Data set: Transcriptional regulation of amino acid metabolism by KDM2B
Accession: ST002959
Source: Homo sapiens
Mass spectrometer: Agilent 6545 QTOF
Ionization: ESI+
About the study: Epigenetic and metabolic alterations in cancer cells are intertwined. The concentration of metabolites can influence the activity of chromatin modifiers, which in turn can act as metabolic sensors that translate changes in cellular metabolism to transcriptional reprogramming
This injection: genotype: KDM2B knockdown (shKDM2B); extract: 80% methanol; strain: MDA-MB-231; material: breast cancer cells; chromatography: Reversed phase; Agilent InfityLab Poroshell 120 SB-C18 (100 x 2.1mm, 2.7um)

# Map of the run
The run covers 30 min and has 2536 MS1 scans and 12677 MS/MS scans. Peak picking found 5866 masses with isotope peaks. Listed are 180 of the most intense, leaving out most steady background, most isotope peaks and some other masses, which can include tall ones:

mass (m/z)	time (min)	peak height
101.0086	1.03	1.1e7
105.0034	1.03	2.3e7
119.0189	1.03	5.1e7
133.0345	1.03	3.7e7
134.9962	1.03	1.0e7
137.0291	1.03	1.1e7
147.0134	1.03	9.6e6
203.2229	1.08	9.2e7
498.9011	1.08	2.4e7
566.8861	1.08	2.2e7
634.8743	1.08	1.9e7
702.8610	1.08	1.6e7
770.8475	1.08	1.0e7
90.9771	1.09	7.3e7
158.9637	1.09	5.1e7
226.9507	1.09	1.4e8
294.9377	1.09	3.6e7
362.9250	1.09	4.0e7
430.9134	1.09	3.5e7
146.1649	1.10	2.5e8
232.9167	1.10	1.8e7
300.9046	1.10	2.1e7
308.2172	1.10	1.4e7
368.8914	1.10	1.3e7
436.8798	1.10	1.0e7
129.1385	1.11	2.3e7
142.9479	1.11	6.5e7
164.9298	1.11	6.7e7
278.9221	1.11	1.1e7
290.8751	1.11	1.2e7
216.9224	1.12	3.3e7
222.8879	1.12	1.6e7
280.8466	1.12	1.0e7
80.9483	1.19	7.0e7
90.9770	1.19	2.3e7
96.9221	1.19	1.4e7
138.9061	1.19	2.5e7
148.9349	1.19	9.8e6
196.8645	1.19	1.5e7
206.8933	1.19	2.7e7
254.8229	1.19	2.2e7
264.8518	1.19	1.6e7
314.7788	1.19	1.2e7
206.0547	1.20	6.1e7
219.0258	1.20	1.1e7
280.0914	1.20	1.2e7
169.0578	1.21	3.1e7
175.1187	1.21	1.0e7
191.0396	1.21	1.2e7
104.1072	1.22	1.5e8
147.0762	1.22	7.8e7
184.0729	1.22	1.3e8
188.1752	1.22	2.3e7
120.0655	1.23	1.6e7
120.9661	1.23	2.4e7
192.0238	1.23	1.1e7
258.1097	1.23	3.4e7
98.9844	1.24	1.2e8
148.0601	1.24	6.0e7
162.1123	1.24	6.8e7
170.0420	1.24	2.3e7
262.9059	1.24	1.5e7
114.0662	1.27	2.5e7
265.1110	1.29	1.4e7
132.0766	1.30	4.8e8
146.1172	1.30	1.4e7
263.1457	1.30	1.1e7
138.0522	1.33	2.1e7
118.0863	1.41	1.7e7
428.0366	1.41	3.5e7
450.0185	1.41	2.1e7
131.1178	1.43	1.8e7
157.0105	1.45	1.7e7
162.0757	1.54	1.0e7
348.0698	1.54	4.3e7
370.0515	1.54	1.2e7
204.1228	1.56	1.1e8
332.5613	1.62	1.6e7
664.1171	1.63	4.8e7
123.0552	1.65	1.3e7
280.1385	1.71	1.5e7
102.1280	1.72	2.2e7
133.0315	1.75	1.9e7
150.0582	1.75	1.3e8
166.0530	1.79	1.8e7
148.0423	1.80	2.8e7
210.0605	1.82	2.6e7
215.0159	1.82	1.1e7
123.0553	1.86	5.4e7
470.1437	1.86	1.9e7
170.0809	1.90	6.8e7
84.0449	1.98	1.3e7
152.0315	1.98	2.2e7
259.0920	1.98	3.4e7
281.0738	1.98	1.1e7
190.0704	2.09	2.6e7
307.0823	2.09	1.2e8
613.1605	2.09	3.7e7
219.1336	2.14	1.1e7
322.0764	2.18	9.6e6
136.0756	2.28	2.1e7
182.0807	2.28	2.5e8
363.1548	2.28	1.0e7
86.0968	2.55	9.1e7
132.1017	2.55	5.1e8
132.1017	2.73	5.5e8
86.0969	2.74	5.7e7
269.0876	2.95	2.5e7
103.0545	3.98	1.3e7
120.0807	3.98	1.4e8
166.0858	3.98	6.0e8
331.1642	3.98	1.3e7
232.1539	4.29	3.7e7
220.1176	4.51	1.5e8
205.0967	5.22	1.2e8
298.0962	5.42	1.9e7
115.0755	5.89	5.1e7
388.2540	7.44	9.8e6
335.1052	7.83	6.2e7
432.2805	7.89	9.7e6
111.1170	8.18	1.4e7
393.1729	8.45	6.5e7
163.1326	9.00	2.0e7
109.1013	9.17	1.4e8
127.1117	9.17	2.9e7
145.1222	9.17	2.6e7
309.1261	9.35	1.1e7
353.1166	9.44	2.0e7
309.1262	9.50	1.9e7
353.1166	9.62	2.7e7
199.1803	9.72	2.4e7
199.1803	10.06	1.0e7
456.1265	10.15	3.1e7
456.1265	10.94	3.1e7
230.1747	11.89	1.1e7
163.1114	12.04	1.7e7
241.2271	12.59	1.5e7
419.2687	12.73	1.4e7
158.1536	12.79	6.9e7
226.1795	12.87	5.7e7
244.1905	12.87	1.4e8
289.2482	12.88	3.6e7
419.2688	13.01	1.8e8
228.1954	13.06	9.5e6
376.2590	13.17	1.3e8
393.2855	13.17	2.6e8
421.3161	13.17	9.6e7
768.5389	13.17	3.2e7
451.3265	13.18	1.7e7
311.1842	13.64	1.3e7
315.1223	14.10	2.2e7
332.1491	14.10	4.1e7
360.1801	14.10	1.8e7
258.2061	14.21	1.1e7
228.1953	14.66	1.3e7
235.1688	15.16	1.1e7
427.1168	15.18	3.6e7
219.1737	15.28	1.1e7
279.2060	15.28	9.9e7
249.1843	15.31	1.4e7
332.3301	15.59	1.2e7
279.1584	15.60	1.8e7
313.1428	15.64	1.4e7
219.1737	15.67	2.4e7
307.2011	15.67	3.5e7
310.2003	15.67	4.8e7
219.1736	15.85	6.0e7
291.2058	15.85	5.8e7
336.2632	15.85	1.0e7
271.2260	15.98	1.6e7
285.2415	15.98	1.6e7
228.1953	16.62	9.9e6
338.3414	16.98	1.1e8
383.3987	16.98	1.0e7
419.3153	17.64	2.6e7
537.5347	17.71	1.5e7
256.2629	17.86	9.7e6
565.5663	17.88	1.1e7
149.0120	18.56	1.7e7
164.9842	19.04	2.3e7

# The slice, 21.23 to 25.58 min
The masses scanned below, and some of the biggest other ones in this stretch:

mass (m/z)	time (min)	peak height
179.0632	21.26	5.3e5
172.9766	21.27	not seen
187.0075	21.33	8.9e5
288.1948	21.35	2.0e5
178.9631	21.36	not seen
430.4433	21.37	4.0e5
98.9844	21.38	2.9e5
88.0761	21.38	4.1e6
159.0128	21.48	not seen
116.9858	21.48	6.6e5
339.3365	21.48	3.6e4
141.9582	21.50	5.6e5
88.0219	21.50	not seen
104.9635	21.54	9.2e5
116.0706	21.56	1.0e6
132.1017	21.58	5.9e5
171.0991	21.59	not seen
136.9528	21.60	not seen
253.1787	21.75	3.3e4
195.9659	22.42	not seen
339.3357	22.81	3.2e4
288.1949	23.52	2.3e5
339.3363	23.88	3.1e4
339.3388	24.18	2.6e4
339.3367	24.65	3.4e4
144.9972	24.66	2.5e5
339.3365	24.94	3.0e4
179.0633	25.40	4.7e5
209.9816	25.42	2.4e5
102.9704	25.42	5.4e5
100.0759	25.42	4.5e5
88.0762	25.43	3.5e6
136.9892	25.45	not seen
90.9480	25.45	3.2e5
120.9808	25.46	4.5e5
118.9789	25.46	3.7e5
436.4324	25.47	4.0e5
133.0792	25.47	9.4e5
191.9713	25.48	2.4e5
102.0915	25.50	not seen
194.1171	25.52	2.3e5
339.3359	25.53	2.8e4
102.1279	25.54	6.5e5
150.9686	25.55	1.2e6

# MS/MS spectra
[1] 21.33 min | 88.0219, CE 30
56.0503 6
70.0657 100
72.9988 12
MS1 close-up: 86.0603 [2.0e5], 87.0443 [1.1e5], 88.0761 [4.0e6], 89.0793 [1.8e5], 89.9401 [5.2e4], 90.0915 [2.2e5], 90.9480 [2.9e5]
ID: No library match. Formula: undetermined. Fragments with one fitting formula: 56.0503 C3H6N+.

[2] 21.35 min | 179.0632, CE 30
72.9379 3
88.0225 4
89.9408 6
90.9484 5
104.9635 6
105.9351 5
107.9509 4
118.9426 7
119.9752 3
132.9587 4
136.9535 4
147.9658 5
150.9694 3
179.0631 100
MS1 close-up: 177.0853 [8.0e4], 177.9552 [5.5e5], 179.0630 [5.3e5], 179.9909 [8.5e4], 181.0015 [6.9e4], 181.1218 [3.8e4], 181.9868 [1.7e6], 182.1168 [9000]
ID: Likely inorganic or metal-containing ion.

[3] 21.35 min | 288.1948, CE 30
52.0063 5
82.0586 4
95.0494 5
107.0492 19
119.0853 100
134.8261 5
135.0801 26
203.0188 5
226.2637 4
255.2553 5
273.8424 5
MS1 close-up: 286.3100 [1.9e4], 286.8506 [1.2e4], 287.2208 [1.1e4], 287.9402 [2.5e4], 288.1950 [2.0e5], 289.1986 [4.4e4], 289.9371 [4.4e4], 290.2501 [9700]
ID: Tentative composition C18H26NO2+. This spectrum alone may not be enough to confirm it.
Peaks:
95.0494 C6H7O+
107.0492 C7H7O+
119.0853 C9H11+
135.0801 C9H11O+

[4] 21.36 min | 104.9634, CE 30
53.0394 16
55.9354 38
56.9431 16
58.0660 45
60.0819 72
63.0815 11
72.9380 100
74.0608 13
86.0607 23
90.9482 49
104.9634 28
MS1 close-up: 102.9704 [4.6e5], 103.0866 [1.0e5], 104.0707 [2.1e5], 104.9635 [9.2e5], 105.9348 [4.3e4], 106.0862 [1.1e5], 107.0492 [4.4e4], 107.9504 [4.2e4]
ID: Reads as iron adduct ion (FeCH5O2+).

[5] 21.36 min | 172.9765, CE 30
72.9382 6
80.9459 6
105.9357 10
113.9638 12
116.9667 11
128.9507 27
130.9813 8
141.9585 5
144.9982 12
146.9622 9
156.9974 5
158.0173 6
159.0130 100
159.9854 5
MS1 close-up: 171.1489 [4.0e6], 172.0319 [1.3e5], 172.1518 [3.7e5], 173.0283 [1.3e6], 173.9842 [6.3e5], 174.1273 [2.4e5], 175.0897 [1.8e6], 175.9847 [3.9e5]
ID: Likely inorganic or metal-containing ion.

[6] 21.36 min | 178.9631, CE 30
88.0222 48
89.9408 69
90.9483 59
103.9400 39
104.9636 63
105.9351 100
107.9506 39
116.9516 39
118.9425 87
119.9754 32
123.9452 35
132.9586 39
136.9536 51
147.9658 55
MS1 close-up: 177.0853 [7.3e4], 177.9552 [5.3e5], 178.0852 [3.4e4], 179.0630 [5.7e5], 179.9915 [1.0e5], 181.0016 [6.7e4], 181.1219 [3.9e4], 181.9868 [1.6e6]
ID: Likely inorganic or metal-containing ion.

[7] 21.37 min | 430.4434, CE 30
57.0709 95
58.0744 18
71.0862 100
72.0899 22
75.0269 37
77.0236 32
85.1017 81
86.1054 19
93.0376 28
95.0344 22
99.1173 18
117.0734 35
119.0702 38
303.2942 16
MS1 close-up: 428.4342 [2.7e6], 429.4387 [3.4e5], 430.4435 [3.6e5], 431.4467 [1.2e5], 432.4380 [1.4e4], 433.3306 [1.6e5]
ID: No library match. Formula: undetermined. Fragments with one fitting formula: 119.0702 C5H11O3+, 99.1173 C7H15+, 85.1017 C6H13+, 77.0236 C2H5O3+, 71.0862 C5H11+.

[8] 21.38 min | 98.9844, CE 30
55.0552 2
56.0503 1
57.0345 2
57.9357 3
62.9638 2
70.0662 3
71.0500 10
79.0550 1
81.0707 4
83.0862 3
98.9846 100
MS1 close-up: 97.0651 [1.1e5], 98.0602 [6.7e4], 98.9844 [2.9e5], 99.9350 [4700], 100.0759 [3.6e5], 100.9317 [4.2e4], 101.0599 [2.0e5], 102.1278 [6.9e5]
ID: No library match. Formula: undetermined. Precursor loses 2 H2O to 62.9638.

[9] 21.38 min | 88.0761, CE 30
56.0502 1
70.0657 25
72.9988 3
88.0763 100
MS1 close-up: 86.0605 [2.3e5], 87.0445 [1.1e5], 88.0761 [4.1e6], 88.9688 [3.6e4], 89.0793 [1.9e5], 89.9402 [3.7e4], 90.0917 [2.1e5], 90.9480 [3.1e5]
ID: Ion formula C4H10NO+; adduct and structure open.
Peaks:
56.0502 C3H6N+ (loss of CH4O)
70.0657 C4H8N+ (loss of H2O)
88.0763 precursor
Chance of each structure:
Diethanolamine, OCCNCCO as [M+H-H2O]+ (0.28)
1,2-dimethylaziridin-2-ol, CN1CC1(C)O as [M+H]+ (0.05)
2-(1-Aziridinyl)ethanol, OCCN1CC1 as [M+H]+ (0.04)
none of these (0.63)

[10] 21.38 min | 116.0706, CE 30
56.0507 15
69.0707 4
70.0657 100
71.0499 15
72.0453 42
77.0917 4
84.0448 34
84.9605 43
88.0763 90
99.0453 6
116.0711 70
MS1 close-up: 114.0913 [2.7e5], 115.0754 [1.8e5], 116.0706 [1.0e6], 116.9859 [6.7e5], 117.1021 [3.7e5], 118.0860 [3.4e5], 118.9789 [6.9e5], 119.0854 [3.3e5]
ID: Likely formula C5H9NO2 ([M+H]+, ion C5H10NO2+).
Peaks:
56.0507 C3H6N+ (loss of C2H4O2)
70.0657 C4H8N+ (loss of CH2O2)
71.0499 C4H7O+ (loss of CH3NO)
72.0453 C3H6NO+ (loss of C2H4O)
84.0448 C4H6NO+ (loss of CH4O)
88.0763 C4H10NO+ (loss of CO)
99.0453 C5H7O2+ (loss of NH3)
116.0711 precursor

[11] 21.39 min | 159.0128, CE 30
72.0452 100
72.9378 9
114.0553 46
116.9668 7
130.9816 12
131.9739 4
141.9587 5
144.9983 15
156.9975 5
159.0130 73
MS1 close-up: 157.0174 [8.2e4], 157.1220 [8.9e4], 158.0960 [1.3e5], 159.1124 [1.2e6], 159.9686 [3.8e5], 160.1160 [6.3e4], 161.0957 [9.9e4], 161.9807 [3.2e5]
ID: Likely inorganic or metal-containing ion. A better scan would help confirm this.

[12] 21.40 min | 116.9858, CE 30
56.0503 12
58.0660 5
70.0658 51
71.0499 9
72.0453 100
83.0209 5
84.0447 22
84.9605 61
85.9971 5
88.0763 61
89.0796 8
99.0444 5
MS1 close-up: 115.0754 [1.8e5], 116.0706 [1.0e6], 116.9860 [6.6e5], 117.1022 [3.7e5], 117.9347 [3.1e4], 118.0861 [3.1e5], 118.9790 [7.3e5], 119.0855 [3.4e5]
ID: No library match. Formula: undetermined. Precursor loses CH4O to 84.9605.

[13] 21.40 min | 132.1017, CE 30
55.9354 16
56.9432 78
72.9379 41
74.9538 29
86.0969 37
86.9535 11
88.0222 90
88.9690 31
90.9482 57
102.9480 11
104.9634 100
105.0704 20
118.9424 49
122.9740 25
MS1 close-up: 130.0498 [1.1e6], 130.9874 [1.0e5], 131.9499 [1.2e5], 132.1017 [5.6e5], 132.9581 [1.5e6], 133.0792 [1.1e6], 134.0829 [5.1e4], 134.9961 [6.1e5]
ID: Ion formula C6H14NO2+; adduct and structure open. Some main peaks are unassigned, so the spectrum may be mixed.

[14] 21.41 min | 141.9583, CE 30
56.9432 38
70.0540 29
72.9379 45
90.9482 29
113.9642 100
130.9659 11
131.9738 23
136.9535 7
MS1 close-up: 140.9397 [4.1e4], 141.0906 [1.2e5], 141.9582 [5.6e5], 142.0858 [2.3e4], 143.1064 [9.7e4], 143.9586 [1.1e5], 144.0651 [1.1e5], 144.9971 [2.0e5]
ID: Likely inorganic or metal-containing ion.

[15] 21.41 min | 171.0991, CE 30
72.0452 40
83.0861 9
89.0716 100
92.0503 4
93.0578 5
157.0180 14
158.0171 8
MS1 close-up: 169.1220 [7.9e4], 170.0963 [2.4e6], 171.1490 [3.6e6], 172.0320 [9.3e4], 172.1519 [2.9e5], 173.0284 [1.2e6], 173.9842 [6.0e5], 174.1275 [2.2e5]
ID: Tentative composition C12H12N+. The selected precursor is its M+1 isotope peak.

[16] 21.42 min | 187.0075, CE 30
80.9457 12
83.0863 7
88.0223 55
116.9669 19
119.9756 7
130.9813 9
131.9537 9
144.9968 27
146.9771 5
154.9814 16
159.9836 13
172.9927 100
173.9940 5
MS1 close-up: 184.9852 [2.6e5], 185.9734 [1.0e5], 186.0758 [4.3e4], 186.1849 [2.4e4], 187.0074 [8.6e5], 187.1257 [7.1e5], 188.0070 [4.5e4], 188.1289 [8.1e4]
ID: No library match. Formula: undetermined. Precursor loses CH4O to 154.9814, C2H2O to 144.9968.

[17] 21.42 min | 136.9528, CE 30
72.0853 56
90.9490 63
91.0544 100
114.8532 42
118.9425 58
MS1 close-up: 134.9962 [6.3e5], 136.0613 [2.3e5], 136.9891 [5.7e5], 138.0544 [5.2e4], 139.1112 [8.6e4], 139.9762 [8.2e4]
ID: Reads as iron adduct ion (FeCH5O4+). A better scan would help confirm this.

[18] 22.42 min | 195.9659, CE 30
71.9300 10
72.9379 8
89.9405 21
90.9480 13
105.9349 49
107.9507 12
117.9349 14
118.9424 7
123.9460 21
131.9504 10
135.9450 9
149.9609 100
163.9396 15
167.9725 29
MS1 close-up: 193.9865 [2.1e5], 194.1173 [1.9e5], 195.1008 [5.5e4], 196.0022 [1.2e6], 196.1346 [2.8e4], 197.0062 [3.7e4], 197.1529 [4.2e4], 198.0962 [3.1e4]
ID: Likely inorganic or metal-containing ion.

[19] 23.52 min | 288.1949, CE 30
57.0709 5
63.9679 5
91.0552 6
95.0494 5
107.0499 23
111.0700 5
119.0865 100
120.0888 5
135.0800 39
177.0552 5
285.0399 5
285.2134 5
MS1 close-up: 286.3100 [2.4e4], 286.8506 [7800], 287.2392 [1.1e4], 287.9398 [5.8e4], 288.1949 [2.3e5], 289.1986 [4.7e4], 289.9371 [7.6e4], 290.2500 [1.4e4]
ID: Tentative composition C18H26NO2+. This spectrum alone may not be enough to confirm it.
Peaks:
57.0709 C4H9+
91.0552 C7H7+
95.0494 C6H7O+
107.0499 C7H7O+
119.0865 C9H11+
135.0800 C9H11O+

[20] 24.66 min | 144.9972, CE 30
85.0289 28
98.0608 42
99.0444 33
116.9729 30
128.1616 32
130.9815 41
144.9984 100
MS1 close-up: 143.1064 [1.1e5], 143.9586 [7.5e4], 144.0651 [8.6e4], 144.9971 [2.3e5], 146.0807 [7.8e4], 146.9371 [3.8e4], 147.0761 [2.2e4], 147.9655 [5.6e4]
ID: Likely inorganic or metal-containing ion. A better scan would help confirm this.

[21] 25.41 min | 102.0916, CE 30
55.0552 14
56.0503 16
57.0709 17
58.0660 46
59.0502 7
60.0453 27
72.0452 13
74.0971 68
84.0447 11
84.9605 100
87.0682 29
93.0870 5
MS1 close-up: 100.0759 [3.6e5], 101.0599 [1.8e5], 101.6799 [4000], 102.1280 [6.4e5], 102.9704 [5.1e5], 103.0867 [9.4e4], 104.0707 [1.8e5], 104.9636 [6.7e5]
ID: Tentative composition C5H12NO+.
Peaks:
55.0552 C4H7+ (loss of CH5NO)
56.0503 C3H6N+ (loss of C2H6O)
57.0709 C4H9+ (loss of CH3NO)
58.0660 C3H8N+ (loss of C2H4O)
59.0502 C3H7O+ (loss of C2H5N)
60.0453 C2H6NO+ (loss of C3H6)
72.0452 C3H6NO+ (loss of C2H6)
74.0971 C4H12N+ (loss of CO)

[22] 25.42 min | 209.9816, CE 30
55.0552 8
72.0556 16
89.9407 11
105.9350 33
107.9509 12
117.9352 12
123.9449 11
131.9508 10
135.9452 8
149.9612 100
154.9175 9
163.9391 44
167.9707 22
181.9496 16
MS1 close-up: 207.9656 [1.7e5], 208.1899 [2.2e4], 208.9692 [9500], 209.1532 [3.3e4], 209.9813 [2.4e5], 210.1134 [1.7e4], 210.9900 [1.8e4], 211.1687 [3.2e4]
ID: Likely inorganic or metal-containing ion.

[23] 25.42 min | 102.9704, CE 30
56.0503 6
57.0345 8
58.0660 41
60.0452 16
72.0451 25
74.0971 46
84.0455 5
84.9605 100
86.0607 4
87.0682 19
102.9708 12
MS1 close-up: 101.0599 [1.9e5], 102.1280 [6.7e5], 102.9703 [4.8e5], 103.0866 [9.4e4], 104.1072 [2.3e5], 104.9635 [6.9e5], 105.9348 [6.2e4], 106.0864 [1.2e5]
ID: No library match. Formula: undetermined. Precursor loses H2O to 84.9605.

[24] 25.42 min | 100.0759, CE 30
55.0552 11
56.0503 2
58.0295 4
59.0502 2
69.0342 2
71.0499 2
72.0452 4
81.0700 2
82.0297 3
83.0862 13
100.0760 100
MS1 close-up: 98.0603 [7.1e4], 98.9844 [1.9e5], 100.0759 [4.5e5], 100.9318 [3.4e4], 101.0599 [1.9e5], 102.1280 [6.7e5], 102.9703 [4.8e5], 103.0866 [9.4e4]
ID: Tentative composition C5H10NO+.
Peaks:
55.0552 C4H7+ (loss of CH3NO)
56.0503 C3H6N+ (loss of C2H4O)
58.0295 C2H4NO+ (loss of C3H6)
59.0502 C3H7O+ (loss of C2H3N)
69.0342 C4H5O+ (loss of CH5N)
71.0499 C4H7O+ (loss of CH3N)
72.0452 C3H6NO+ (loss of C2H4)
100.0760 precursor

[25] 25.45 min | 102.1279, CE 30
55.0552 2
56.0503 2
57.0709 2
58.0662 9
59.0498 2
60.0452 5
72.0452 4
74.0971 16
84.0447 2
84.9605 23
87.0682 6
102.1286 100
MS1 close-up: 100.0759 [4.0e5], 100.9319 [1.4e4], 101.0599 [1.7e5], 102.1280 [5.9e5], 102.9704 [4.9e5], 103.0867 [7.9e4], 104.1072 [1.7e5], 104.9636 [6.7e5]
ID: Ion formula C6H16N+; adduct and structure open. A better scan would help confirm this.

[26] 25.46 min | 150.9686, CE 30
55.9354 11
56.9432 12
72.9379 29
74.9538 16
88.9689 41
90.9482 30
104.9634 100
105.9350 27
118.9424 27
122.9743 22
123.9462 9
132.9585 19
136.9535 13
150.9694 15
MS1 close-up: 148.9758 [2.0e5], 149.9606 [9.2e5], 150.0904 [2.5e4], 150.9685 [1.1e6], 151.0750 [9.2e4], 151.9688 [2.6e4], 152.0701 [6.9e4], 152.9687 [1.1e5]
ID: Likely inorganic or metal-containing ion.

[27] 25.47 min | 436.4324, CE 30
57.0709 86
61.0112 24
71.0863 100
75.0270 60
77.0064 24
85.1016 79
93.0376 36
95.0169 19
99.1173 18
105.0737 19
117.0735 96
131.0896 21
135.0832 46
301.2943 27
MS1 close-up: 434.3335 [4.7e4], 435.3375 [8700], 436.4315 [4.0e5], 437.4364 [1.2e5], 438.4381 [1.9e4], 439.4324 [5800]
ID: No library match. Formula: undetermined. Fragments with one fitting formula: 99.1173 C7H15+, 85.1016 C6H13+, 71.0863 C5H11+.

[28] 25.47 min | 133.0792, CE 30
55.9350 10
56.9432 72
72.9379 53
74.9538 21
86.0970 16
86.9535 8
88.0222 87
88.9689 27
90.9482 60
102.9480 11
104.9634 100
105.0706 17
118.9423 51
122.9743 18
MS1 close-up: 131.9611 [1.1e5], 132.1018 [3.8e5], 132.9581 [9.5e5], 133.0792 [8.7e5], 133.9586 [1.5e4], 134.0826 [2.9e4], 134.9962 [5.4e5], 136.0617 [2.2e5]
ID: Tentative composition C5H13N2S+. Some main peaks are unassigned, so the spectrum may be mixed. The spectrum may be mixed.

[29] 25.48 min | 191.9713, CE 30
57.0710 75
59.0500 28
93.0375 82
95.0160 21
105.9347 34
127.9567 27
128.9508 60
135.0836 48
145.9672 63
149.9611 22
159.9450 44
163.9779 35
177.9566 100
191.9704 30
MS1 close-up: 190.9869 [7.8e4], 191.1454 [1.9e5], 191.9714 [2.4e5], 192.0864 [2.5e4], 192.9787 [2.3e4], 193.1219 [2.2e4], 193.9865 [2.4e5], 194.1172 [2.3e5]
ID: Likely inorganic or metal-containing ion.

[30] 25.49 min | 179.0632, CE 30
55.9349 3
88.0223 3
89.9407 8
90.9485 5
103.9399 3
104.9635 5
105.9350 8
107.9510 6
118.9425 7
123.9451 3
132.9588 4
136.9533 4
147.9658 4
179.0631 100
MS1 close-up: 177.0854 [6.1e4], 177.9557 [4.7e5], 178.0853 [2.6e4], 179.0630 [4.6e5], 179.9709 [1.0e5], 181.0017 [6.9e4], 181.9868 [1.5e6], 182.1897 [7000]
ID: Likely inorganic or metal-containing ion.

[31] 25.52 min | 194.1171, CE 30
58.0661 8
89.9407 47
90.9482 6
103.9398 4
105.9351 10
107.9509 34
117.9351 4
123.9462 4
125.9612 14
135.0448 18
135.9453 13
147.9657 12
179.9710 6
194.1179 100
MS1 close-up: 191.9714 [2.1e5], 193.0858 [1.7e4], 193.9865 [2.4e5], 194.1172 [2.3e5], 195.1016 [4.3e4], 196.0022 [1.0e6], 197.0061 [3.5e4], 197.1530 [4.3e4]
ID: Tentative composition C11H16NO2+. Some main peaks are unassigned, so the spectrum may be mixed. The spectrum may be mixed.

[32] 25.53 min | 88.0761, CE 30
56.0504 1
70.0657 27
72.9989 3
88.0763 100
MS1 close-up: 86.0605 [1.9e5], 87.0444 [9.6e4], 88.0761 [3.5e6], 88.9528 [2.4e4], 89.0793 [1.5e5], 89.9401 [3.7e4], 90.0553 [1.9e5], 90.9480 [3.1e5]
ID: Ion formula C4H10NO+; adduct and structure open.
Peaks:
56.0504 C3H6N+ (loss of CH4O)
70.0657 C4H8N+ (loss of H2O)
88.0763 precursor
Chance of each structure:
Diethanolamine, OCCNCCO as [M+H-H2O]+ (0.28)
1,2-dimethylaziridin-2-ol, CN1CC1(C)O as [M+H]+ (0.05)
2-(1-Aziridinyl)ethanol, OCCN1CC1 as [M+H]+ (0.04)
none of these (0.63)

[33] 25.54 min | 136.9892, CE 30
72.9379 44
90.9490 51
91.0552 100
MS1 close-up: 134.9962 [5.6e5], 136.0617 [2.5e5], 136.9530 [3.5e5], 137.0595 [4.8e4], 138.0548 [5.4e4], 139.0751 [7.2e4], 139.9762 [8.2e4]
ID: Likely inorganic or metal-containing ion. A better scan would help confirm this.

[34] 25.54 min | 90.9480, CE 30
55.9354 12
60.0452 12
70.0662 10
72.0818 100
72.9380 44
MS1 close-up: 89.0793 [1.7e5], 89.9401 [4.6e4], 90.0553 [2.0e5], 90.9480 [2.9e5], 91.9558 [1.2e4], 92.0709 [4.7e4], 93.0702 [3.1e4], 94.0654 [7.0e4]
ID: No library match. Formula: undetermined. Precursor loses H2O to 72.9380.

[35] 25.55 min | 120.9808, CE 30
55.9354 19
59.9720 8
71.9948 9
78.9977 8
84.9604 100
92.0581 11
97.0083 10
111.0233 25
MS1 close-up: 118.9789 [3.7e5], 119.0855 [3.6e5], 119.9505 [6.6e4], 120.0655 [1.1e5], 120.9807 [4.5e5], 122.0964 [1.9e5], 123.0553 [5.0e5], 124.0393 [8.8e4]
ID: Reads as calcium adduct ion (CaC2H4NONa+). A better scan would help confirm this.

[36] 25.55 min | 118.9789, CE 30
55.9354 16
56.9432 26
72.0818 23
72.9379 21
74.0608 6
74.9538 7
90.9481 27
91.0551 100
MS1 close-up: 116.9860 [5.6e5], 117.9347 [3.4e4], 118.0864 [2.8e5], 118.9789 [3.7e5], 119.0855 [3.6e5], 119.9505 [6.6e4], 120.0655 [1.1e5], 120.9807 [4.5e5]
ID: Likely inorganic or metal-containing ion. A better scan would help confirm this.

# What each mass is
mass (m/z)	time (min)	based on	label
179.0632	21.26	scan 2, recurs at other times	probably an inorganic or metal-containing ion (perhaps background, or a peak's tail)
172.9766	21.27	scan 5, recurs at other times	probably an inorganic or metal-containing ion (not in the survey scan, so doubtful) (perhaps background, or a peak's tail)
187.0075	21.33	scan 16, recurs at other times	unknown (perhaps background, or a peak's tail)
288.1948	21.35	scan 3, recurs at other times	tentatively C18H26NO2+ (perhaps background, or a peak's tail)
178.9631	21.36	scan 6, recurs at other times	probably an inorganic or metal-containing ion (not in the survey scan, so doubtful) (perhaps background, or a peak's tail)
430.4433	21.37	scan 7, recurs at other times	unknown (perhaps background, or a peak's tail)
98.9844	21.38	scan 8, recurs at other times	unknown (perhaps background, or a peak's tail)
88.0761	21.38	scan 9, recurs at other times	C4H10NO+ (perhaps background, or a peak's tail)
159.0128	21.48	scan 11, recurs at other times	probably an inorganic or metal-containing ion (not in the survey scan, so doubtful) (perhaps background, or a peak's tail)
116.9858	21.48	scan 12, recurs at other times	unknown (perhaps background, or a peak's tail)
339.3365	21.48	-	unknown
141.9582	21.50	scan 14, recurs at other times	probably an inorganic or metal-containing ion (perhaps background, or a peak's tail)
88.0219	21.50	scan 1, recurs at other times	unknown (perhaps background, or a peak's tail)
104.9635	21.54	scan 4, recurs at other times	probably an iron adduct ion (perhaps background, or a peak's tail)
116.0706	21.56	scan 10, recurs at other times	probably C5H9NO2 [M+H]+ (perhaps background, or a peak's tail)
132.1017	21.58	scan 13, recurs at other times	probably C6H14NO2+ (the spectrum may be mixed) (perhaps background, or a peak's tail)
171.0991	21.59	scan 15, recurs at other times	perhaps an isotope peak of C12H12N+ (not in the survey scan, so doubtful) (perhaps background, or a peak's tail)
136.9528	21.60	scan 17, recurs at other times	probably an iron adduct ion (not in the survey scan, so doubtful) (perhaps background, or a peak's tail)
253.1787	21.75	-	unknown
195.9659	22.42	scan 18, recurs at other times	probably an inorganic or metal-containing ion (not in the survey scan, so doubtful) (perhaps background, or a peak's tail)
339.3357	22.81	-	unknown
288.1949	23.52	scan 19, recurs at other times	tentatively C18H26NO2+ (perhaps background, or a peak's tail)
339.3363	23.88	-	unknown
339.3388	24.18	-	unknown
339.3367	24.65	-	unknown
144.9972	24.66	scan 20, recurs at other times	probably an inorganic or metal-containing ion (perhaps background, or a peak's tail)
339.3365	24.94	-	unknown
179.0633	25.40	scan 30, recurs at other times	probably an inorganic or metal-containing ion (perhaps background, or a peak's tail)
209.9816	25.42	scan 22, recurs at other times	probably an inorganic or metal-containing ion (perhaps background, or a peak's tail)
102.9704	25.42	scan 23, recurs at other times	unknown (perhaps background, or a peak's tail)
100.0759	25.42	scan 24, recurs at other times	tentatively C5H10NO+ (perhaps background, or a peak's tail)
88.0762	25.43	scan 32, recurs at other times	C4H10NO+ (perhaps background, or a peak's tail)
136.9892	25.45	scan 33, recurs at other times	probably an inorganic or metal-containing ion (not in the survey scan, so doubtful) (perhaps background, or a peak's tail)
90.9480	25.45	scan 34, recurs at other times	unknown (perhaps background, or a peak's tail)
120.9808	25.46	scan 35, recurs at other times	probably a calcium adduct ion (perhaps background, or a peak's tail)
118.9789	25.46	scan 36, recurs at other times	probably an inorganic or metal-containing ion (perhaps background, or a peak's tail)
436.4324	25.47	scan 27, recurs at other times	unknown (perhaps background, or a peak's tail)
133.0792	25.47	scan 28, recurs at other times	tentatively C5H13N2S+ (the spectrum may be mixed) (perhaps background, or a peak's tail)
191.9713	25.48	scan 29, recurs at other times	probably an inorganic or metal-containing ion (perhaps background, or a peak's tail)
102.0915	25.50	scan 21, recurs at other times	tentatively C5H12NO+ (not in the survey scan, so doubtful) (perhaps background, or a peak's tail)
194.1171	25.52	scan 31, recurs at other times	tentatively C11H16NO2+ (the spectrum may be mixed) (perhaps background, or a peak's tail)
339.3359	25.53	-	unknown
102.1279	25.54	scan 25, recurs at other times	probably C6H16N+ (perhaps background, or a peak's tail)
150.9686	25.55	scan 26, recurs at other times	probably an inorganic or metal-containing ion (perhaps background, or a peak's tail)